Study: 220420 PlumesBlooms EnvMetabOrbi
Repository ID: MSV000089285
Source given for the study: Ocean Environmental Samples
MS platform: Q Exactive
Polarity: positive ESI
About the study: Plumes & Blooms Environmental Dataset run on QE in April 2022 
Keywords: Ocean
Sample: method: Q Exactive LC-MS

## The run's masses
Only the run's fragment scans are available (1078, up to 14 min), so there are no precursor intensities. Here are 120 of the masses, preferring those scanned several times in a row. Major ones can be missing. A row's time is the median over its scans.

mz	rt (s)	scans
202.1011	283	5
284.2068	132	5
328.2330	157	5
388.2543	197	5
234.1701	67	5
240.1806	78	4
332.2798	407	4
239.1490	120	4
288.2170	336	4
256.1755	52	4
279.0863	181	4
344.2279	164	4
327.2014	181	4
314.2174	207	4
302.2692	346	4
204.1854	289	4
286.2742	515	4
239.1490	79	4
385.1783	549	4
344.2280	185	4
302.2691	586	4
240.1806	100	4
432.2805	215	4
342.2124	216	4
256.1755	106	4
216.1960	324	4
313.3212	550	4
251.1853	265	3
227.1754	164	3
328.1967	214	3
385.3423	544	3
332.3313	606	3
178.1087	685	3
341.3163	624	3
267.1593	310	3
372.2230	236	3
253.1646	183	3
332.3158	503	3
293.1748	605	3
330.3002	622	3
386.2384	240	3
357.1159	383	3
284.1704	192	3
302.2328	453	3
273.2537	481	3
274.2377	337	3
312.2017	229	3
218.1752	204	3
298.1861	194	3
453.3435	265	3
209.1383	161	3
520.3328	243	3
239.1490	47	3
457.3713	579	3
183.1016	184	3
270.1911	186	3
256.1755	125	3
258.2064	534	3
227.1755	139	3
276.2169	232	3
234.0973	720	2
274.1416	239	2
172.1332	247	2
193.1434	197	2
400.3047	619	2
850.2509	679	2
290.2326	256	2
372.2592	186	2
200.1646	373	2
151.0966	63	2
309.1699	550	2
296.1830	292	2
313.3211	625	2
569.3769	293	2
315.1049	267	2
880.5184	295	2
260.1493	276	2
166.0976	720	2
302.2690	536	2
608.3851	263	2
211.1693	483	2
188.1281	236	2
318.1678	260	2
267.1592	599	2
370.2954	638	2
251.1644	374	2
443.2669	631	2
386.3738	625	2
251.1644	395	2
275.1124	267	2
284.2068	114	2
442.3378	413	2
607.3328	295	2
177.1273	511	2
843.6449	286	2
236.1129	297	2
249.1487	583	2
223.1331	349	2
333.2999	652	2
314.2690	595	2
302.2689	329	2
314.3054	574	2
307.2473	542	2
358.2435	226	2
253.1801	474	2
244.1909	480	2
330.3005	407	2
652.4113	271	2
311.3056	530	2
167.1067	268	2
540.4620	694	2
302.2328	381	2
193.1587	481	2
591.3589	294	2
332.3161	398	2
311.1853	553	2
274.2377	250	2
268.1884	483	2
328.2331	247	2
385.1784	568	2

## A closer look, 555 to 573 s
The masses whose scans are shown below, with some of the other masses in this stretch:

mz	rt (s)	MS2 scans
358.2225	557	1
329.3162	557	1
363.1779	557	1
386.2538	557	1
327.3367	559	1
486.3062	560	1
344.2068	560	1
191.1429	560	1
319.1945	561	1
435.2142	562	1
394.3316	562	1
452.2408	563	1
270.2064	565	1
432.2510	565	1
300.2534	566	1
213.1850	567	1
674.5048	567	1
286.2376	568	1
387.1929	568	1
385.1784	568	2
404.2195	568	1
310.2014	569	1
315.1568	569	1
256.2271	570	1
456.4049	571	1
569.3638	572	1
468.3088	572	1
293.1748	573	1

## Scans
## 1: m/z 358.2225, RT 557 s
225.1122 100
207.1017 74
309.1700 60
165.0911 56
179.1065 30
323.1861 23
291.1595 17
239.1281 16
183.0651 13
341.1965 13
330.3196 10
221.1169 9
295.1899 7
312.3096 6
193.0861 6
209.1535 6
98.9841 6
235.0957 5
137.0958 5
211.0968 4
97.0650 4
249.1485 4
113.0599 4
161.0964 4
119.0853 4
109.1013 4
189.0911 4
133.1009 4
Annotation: C18H32NO6+; most likely C18H28O6 as [M+NH4]+. No structure assigned. Estimated probability 0.99.
Peaks:
m/z 341.1965 C18H29O6+ (NH3 lost)
m/z 323.1861 C18H27O5+ (H2O + NH3 lost)
m/z 309.1700 C17H25O5+
m/z 295.1899 C17H27O4+ (CH5NO2 lost)
m/z 291.1595 C17H23O4+
m/z 239.1281 C13H19O4+
m/z 225.1122 C12H17O4+
m/z 211.0968 C11H15O4+
m/z 209.1535 C13H21O2+
m/z 193.0861 C11H13O3+
m/z 183.0651 C9H11O4+
m/z 179.1065 C11H15O2+
m/z 165.0911 C10H13O2+
m/z 137.0958 C9H13O+
m/z 97.0650 C6H9O+

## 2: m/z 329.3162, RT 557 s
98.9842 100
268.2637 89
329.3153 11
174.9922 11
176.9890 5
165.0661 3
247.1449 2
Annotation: C19H41N2O2+; most likely C19H40N2O2 as [M+H]+. No structure assigned. Much of the strong signal is not assigned to this ion.

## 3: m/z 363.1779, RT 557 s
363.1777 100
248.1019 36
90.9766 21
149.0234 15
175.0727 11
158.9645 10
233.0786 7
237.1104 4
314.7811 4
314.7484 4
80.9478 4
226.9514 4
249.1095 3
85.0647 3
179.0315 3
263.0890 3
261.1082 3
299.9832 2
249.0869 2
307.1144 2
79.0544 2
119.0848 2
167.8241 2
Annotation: Appears at about the same time as scan 1, and the two masses fit one molecule, C18H28O6, as [M+NH4]+ there and [M+Na]+ here. That would make the ion C18H28NaO6+.
Peaks:
m/z 363.1777 precursor
m/z 307.1144 C14H20NaO6+ (C4H8 lost)
m/z 263.0890 C12H16NaO5+
m/z 249.1095 C12H18NaO4+
m/z 248.1019 C12H17NaO4+•
m/z 237.1104 C11H18NaO4+
m/z 233.0786 C11H14NaO4+
m/z 179.0315 C7H8NaO4+
m/z 175.0727 C9H12NaO2+
m/z 149.0234 C8H5O3+
m/z 119.0848 C9H11+
m/z 85.0647 C5H9O+
m/z 79.0544 C6H7+

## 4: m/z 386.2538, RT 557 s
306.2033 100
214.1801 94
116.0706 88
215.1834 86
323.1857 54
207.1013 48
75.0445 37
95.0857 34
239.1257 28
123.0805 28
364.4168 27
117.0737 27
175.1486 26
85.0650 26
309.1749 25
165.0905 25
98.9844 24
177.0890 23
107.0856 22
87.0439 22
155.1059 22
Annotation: Tentative composition C20H36NO6+. Estimated probability 0.89.
Peaks:
m/z 323.1857 C18H27O5+
m/z 214.1801 C12H24NO2+
m/z 207.1013 C12H15O3+
m/z 175.1486 C13H19+
m/z 165.0905 C10H13O2+
m/z 155.1059 C9H15O2+
m/z 123.0805 C8H11O+
m/z 116.0706 C5H10NO2+
m/z 107.0856 C8H11+
m/z 95.0857 C7H11+
m/z 87.0439 C4H7O2+
m/z 85.0650 C5H9O+
m/z 75.0445 C3H7O2+
Possible structures for C20H32O6 [M+NH4]+ (probability):
Nardostachin, CC(C)CC(=O)OCC1=COC(OC(=O)CC(C)C)C2C1CC(O)C2C, p=0.12
something else, p=0.88

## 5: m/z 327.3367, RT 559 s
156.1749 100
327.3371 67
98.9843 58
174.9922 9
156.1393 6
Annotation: C20H43N2O+; most likely C20H42N2O as [M+H]+. No structure assigned. Estimated probability 0.72.
Peaks:
m/z 327.3371 precursor
m/z 156.1749 C10H22N+
m/z 156.1393 C9H18NO+

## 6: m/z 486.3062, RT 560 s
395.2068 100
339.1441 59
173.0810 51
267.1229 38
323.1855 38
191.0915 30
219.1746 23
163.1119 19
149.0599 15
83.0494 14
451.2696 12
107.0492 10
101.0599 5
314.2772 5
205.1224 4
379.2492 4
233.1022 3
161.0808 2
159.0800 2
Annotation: C25H44NO8+; most likely C25H40O8 as [M+NH4]+. No structure assigned. Estimated probability 0.78.
Peaks:
m/z 451.2696 C25H39O7+ (H2O + NH3 lost)
m/z 323.1855 C18H27O5+
m/z 267.1229 C14H19O5+
m/z 219.1746 C15H23O+
m/z 205.1224 C13H17O2+
m/z 191.0915 C8H15O5+
m/z 173.0810 C8H13O4+
m/z 163.1119 C11H15O+
m/z 149.0599 C9H9O2+
m/z 107.0492 C7H7O+
m/z 101.0599 C5H9O2+
m/z 83.0494 C5H7O+

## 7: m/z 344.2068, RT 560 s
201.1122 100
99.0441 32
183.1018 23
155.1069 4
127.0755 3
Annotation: Composition C17H30NO6+; not identified further. Estimated probability 0.95.
Peaks:
m/z 201.1122 C10H17O4+
m/z 183.1018 C10H15O3+
m/z 155.1069 C9H15O2+
m/z 99.0441 C5H7O2+

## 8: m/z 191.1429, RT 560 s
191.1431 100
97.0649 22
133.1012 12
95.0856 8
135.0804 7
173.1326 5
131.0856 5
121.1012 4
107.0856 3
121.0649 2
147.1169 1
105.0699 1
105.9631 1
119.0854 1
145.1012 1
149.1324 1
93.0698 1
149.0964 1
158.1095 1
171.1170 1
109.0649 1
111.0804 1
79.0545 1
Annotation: C13H19O+; most likely C13H18O as [M+H]+. No structure assigned. Estimated probability 0.89.
Peaks:
m/z 191.1431 precursor
m/z 173.1326 C13H17+ (H2O lost)
m/z 147.1169 C11H15+ (C2H4O lost)
m/z 145.1012 C11H13+ (C2H6O lost)
m/z 135.0804 C9H11O+ (C4H8 lost)
m/z 133.1012 C10H13+ (C3H6O lost)
m/z 131.0856 C10H11+ (C3H8O lost)
m/z 121.1012 C9H13+ (C4H6O lost)
m/z 121.0649 C8H9O+ (C5H10 lost)
m/z 119.0854 C9H11+ (C4H8O lost)
m/z 107.0856 C8H11+ (C5H8O lost)
m/z 105.0699 C8H9+ (C5H10O lost)
m/z 97.0649 C6H9O+ (C7H10 lost)
m/z 95.0856 C7H11+ (C6H8O lost)
Possible structures for C13H18O [M+H]+ (probability):
4a,5,6-trimethyl-3,4,5,6-tetrahydronaphthalen-2-one, CC1C=CC2=CC(=O)CCC2(C)C1C, p=0.11
4a,6,6-trimethyl-4,5-dihydro-3H-naphthalen-2-one, CC1(C)C=CC2=CC(=O)CCC2(C)C1, p=0.11
something else, p=0.78

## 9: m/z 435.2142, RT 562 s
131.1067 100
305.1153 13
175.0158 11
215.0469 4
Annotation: Ranked ion formulas (unconfirmed): C20H36O8P+, score 0.65; C25H32NaO5+, score 0.21. The first would be C20H35O8P as [M+H]+. Under C20H36O8P+: fragment formulas: 305.1153 C13H22O6P+, 175.0158 C6H8O4P+, 131.1067 C7H15O2+.

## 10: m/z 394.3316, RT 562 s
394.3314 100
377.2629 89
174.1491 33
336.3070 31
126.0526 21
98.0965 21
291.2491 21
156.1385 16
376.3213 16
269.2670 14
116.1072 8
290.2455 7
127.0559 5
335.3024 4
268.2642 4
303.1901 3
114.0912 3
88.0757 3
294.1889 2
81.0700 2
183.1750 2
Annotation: Composition C24H44NO3+; not identified further. A better scan would help confirm this.

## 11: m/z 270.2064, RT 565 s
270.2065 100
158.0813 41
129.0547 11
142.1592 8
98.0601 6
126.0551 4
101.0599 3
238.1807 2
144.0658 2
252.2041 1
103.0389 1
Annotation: Composition C15H28NO3+; not identified further. Estimated probability 1.00.
Peaks:
m/z 270.2065 precursor
m/z 158.0813 C7H12NO3+
m/z 142.1592 C9H20N+
m/z 129.0547 C6H9O3+
m/z 126.0551 C6H8NO2+
m/z 101.0599 C5H9O2+
m/z 98.0601 C5H8NO+

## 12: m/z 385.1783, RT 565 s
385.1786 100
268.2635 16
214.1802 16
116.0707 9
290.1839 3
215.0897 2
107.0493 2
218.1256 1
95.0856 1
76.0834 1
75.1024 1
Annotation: Small ions: 116.0707 C5H10NO2+, 107.0493 C7H7O+, 95.0856 C7H11+.

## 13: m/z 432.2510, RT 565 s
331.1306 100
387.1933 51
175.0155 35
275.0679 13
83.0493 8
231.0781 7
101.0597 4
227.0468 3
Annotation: Losses from the precursor: C2H7N to 387.1933. Ranked ion formulas (unconfirmed): C21H39NO6P+, score 0.63. The first would be C21H38NO6P as [M+H]+. Under C21H39NO6P+: peaks explained: 387.1933 C19H32O6P+, 331.1306 C15H24O6P+, 275.0679 C11H16O6P+, 231.0781 C10H16O4P+, 175.0155 C6H8O4P+, 83.0493 C5H7O+.

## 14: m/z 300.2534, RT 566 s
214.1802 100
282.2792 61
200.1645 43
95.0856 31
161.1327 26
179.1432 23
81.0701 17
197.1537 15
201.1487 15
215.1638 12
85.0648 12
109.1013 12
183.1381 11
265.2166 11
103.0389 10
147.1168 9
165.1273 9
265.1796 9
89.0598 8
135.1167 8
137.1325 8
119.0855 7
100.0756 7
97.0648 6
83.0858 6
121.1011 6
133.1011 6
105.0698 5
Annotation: Losses from the precursor: H2O + NH3 to 265.2166. Small ions: 137.1325 C10H17+, 109.1013 C8H13+, 103.0389 C4H7O3+, 100.0756 C5H10NO+, 97.0648 C6H9O+, 95.0856 C7H11+, 89.0598 C4H9O2+, 85.0648 C5H9O+, 83.0858 C6H11+, 81.0701 C6H9+.

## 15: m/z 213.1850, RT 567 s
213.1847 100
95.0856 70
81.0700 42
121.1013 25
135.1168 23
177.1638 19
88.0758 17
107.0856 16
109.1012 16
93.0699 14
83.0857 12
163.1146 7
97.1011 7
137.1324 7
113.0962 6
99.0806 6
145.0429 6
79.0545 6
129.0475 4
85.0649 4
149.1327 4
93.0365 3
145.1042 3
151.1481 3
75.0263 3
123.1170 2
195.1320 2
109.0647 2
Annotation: Composition C13H25O2+; not identified further. Estimated probability 1.00.
Peaks:
m/z 213.1847 precursor
m/z 177.1638 C13H21+ (2 H2O lost)
m/z 151.1481 C11H19+ (C2H6O2 lost)
m/z 149.1327 C11H17+
m/z 137.1324 C10H17+ (C3H8O2 lost)
m/z 135.1168 C10H15+
m/z 113.0962 C7H13O+
m/z 109.1012 C8H13+
m/z 107.0856 C8H11+
m/z 99.0806 C6H11O+
m/z 97.1011 C7H13+
m/z 95.0856 C7H11+
m/z 93.0699 C7H9+
m/z 85.0649 C5H9O+
m/z 83.0857 C6H11+
m/z 81.0700 C6H9+
m/z 79.0545 C6H7+

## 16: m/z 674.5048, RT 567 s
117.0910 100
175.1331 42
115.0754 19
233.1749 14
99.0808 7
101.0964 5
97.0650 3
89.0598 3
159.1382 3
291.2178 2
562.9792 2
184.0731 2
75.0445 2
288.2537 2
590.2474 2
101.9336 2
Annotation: [M+NH4]+ of C33H68O12, probably PPG (11), CC(O)COC(C)COC(C)COC(C)COC(C)COC(C)COC(C)COC(C)COC(C)COC(C)COC(C)CO. Estimated probability 0.71.
Peaks:
m/z 233.1749 C12H25O4+
m/z 175.1331 C9H19O3+
m/z 117.0910 C6H13O2+
m/z 115.0754 C6H11O2+
m/z 101.0964 C6H13O+
m/z 99.0808 C6H11O+
Possible structures for C33H68O12 [M+NH4]+ (probability):
PPG (11), CC(O)COC(C)COC(C)COC(C)COC(C)COC(C)COC(C)COC(C)COC(C)COC(C)COC(C)CO, p=0.71
something else, p=0.29

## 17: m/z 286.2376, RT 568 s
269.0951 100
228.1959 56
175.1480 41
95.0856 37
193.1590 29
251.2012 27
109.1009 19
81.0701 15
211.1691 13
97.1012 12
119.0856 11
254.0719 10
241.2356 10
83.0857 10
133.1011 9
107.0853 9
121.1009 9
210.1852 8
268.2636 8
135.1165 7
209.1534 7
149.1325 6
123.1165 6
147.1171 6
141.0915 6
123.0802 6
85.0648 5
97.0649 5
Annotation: Composition C16H32NO3+; not identified further. Estimated probability 0.99.
Peaks:
m/z 251.2012 C16H27O2+ (H2O + NH3 lost)
m/z 228.1959 C13H26NO2+ (C3H6O lost)
m/z 211.1691 C13H23O2+ (C3H9NO lost)
m/z 210.1852 C13H24NO+ (C3H8O2 lost)
m/z 209.1534 C13H21O2+
m/z 193.1590 C13H21O+
m/z 175.1480 C13H19+
m/z 149.1325 C11H17+
m/z 147.1171 C11H15+
m/z 141.0915 C8H13O2+
m/z 135.1165 C10H15+
m/z 133.1011 C10H13+
m/z 123.1165 C9H15+
m/z 123.0802 C8H11O+
m/z 121.1009 C9H13+
m/z 119.0856 C9H11+
m/z 109.1009 C8H13+
m/z 107.0853 C8H11+
m/z 97.1012 C7H13+
m/z 97.0649 C6H9O+
m/z 95.0856 C7H11+
m/z 85.0648 C5H9O+
m/z 83.0857 C6H11+
m/z 81.0701 C6H9+

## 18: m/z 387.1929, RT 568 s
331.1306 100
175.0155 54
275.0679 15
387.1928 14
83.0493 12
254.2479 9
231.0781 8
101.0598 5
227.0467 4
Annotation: C21H27N2O5+; most likely C21H26N2O5 as [M+H]+. No structure assigned.

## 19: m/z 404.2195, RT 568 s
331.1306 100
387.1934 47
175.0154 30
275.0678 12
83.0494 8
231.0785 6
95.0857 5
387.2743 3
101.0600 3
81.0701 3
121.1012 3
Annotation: Appears at about the same time as scan 18, and the two masses fit one molecule, C21H26N2O5, as [M+H]+ there and [M+NH4]+ here. From this scan alone: Reads as metal adduct ion. Estimated probability 0.57.

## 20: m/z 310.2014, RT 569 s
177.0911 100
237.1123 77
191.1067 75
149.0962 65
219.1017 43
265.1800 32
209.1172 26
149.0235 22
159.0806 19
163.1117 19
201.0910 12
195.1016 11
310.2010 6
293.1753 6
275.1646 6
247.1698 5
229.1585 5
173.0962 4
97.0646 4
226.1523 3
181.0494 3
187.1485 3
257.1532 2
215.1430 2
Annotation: Composition C17H28NO4+; not identified further. Estimated probability 1.00.
Peaks:
m/z 310.2010 precursor
m/z 293.1753 C17H25O4+ (NH3 lost)
m/z 275.1646 C17H23O3+ (H2O + NH3 lost)
m/z 265.1800 C16H25O3+ (CH3NO lost)
m/z 247.1698 C16H23O2+ (CH5NO2 lost)
m/z 237.1123 C13H17O4+ (C4H11N lost)
m/z 229.1585 C16H21O+
m/z 209.1172 C12H17O3+
m/z 195.1016 C11H15O3+
m/z 191.1067 C12H15O2+
m/z 177.0911 C11H13O2+
m/z 163.1117 C11H15O+
m/z 159.0806 C11H11O+
m/z 149.0962 C10H13O+
m/z 149.0235 C8H5O3+

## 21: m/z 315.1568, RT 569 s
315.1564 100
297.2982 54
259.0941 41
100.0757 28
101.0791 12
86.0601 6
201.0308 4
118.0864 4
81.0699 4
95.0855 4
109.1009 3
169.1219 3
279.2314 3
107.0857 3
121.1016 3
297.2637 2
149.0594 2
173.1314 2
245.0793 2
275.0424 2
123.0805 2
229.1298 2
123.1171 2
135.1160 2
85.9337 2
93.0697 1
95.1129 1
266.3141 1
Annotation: Tentative composition C17H24NaO4+. Another ion of the same compound would help confirm this.

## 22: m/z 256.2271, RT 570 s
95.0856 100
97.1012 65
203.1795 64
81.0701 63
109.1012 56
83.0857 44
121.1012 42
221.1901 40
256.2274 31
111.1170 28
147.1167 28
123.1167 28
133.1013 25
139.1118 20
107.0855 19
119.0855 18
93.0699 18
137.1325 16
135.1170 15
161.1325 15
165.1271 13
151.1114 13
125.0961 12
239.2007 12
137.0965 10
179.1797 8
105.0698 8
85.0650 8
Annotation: Composition C15H30NO2+; not identified further. Estimated probability 0.99.
Peaks:
m/z 256.2274 precursor
m/z 239.2007 C15H27O2+ (NH3 lost)
m/z 221.1901 C15H25O+ (H2O + NH3 lost)
m/z 203.1795 C15H23+ (2 H2O + NH3 lost)
m/z 179.1797 C13H23+ (C2H7NO2 lost)
m/z 161.1325 C12H17+
m/z 139.1118 C9H15O+
m/z 137.1325 C10H17+
m/z 137.0965 C9H13O+
m/z 135.1170 C10H15+
m/z 133.1013 C10H13+
m/z 125.0961 C8H13O+
m/z 123.1167 C9H15+
m/z 121.1012 C9H13+
m/z 119.0855 C9H11+
m/z 111.1170 C8H15+
m/z 109.1012 C8H13+
m/z 107.0855 C8H11+
m/z 105.0698 C8H9+
m/z 97.1012 C7H13+
m/z 95.0856 C7H11+
m/z 93.0699 C7H9+
m/z 85.0650 C5H9O+
m/z 83.0857 C6H11+
m/z 81.0701 C6H9+

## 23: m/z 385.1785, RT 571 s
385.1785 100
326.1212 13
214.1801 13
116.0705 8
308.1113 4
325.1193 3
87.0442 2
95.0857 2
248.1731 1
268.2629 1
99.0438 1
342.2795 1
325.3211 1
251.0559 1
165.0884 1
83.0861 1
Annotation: Small ions: 116.0705 C5H10NO2+, 99.0438 C5H7O2+, 95.0857 C7H11+, 87.0442 C4H7O2+.

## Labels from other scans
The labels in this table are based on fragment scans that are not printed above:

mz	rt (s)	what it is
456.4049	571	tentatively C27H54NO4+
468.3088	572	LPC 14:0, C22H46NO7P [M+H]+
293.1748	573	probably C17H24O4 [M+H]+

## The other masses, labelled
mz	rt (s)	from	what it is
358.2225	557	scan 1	probably C18H28O6 [M+NH4]+
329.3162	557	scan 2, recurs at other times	probably C19H40N2O2 [M+H]+ (the spectrum may be mixed) (perhaps background, or a peak's tail)
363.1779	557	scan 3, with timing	probably [M+Na]+ of the molecule that gives 358.2225 (C18H28O6)
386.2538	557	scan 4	tentatively C20H36NO6+
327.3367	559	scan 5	probably C20H42N2O [M+H]+
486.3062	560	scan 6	probably C25H40O8 [M+NH4]+
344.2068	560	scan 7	C17H30NO6+
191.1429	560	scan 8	probably C13H18O [M+H]+
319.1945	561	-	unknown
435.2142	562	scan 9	unknown
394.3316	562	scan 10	probably C24H44NO3+
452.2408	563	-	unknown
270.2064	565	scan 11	C15H28NO3+
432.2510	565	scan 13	unknown
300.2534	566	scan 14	unknown
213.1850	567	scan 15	C13H25O2+
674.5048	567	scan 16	likely PPG (11), C33H68O12 [M+NH4]+, usually a lab contaminant
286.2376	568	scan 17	C16H32NO3+
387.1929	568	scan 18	probably C21H26N2O5 [M+H]+
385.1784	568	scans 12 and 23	unknown
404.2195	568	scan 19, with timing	probably [M+NH4]+ of the molecule that gives 387.1929 (C21H26N2O5)
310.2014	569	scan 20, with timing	probably [M+NH4]+ of the molecule that gives 293.1748 (C17H24O4)
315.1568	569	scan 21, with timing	probably [M+Na]+ of the molecule that gives 293.1748 (C17H24O4)
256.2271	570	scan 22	C15H30NO2+
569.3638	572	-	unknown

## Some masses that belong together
- At 557 s, 2 masses probably come from one molecule, C18H28O6: 358.2225 [M+NH4]+ and 363.1779 [M+Na]+.
- At 568 s, 2 masses probably come from one molecule, C21H26N2O5: 387.1929 [M+H]+ and 404.2195 [M+NH4]+.
- At 573 s, 3 masses probably come from one molecule, C17H24O4: 293.1748 [M+H]+, 315.1568 [M+Na]+ and 310.2014 [M+NH4]+.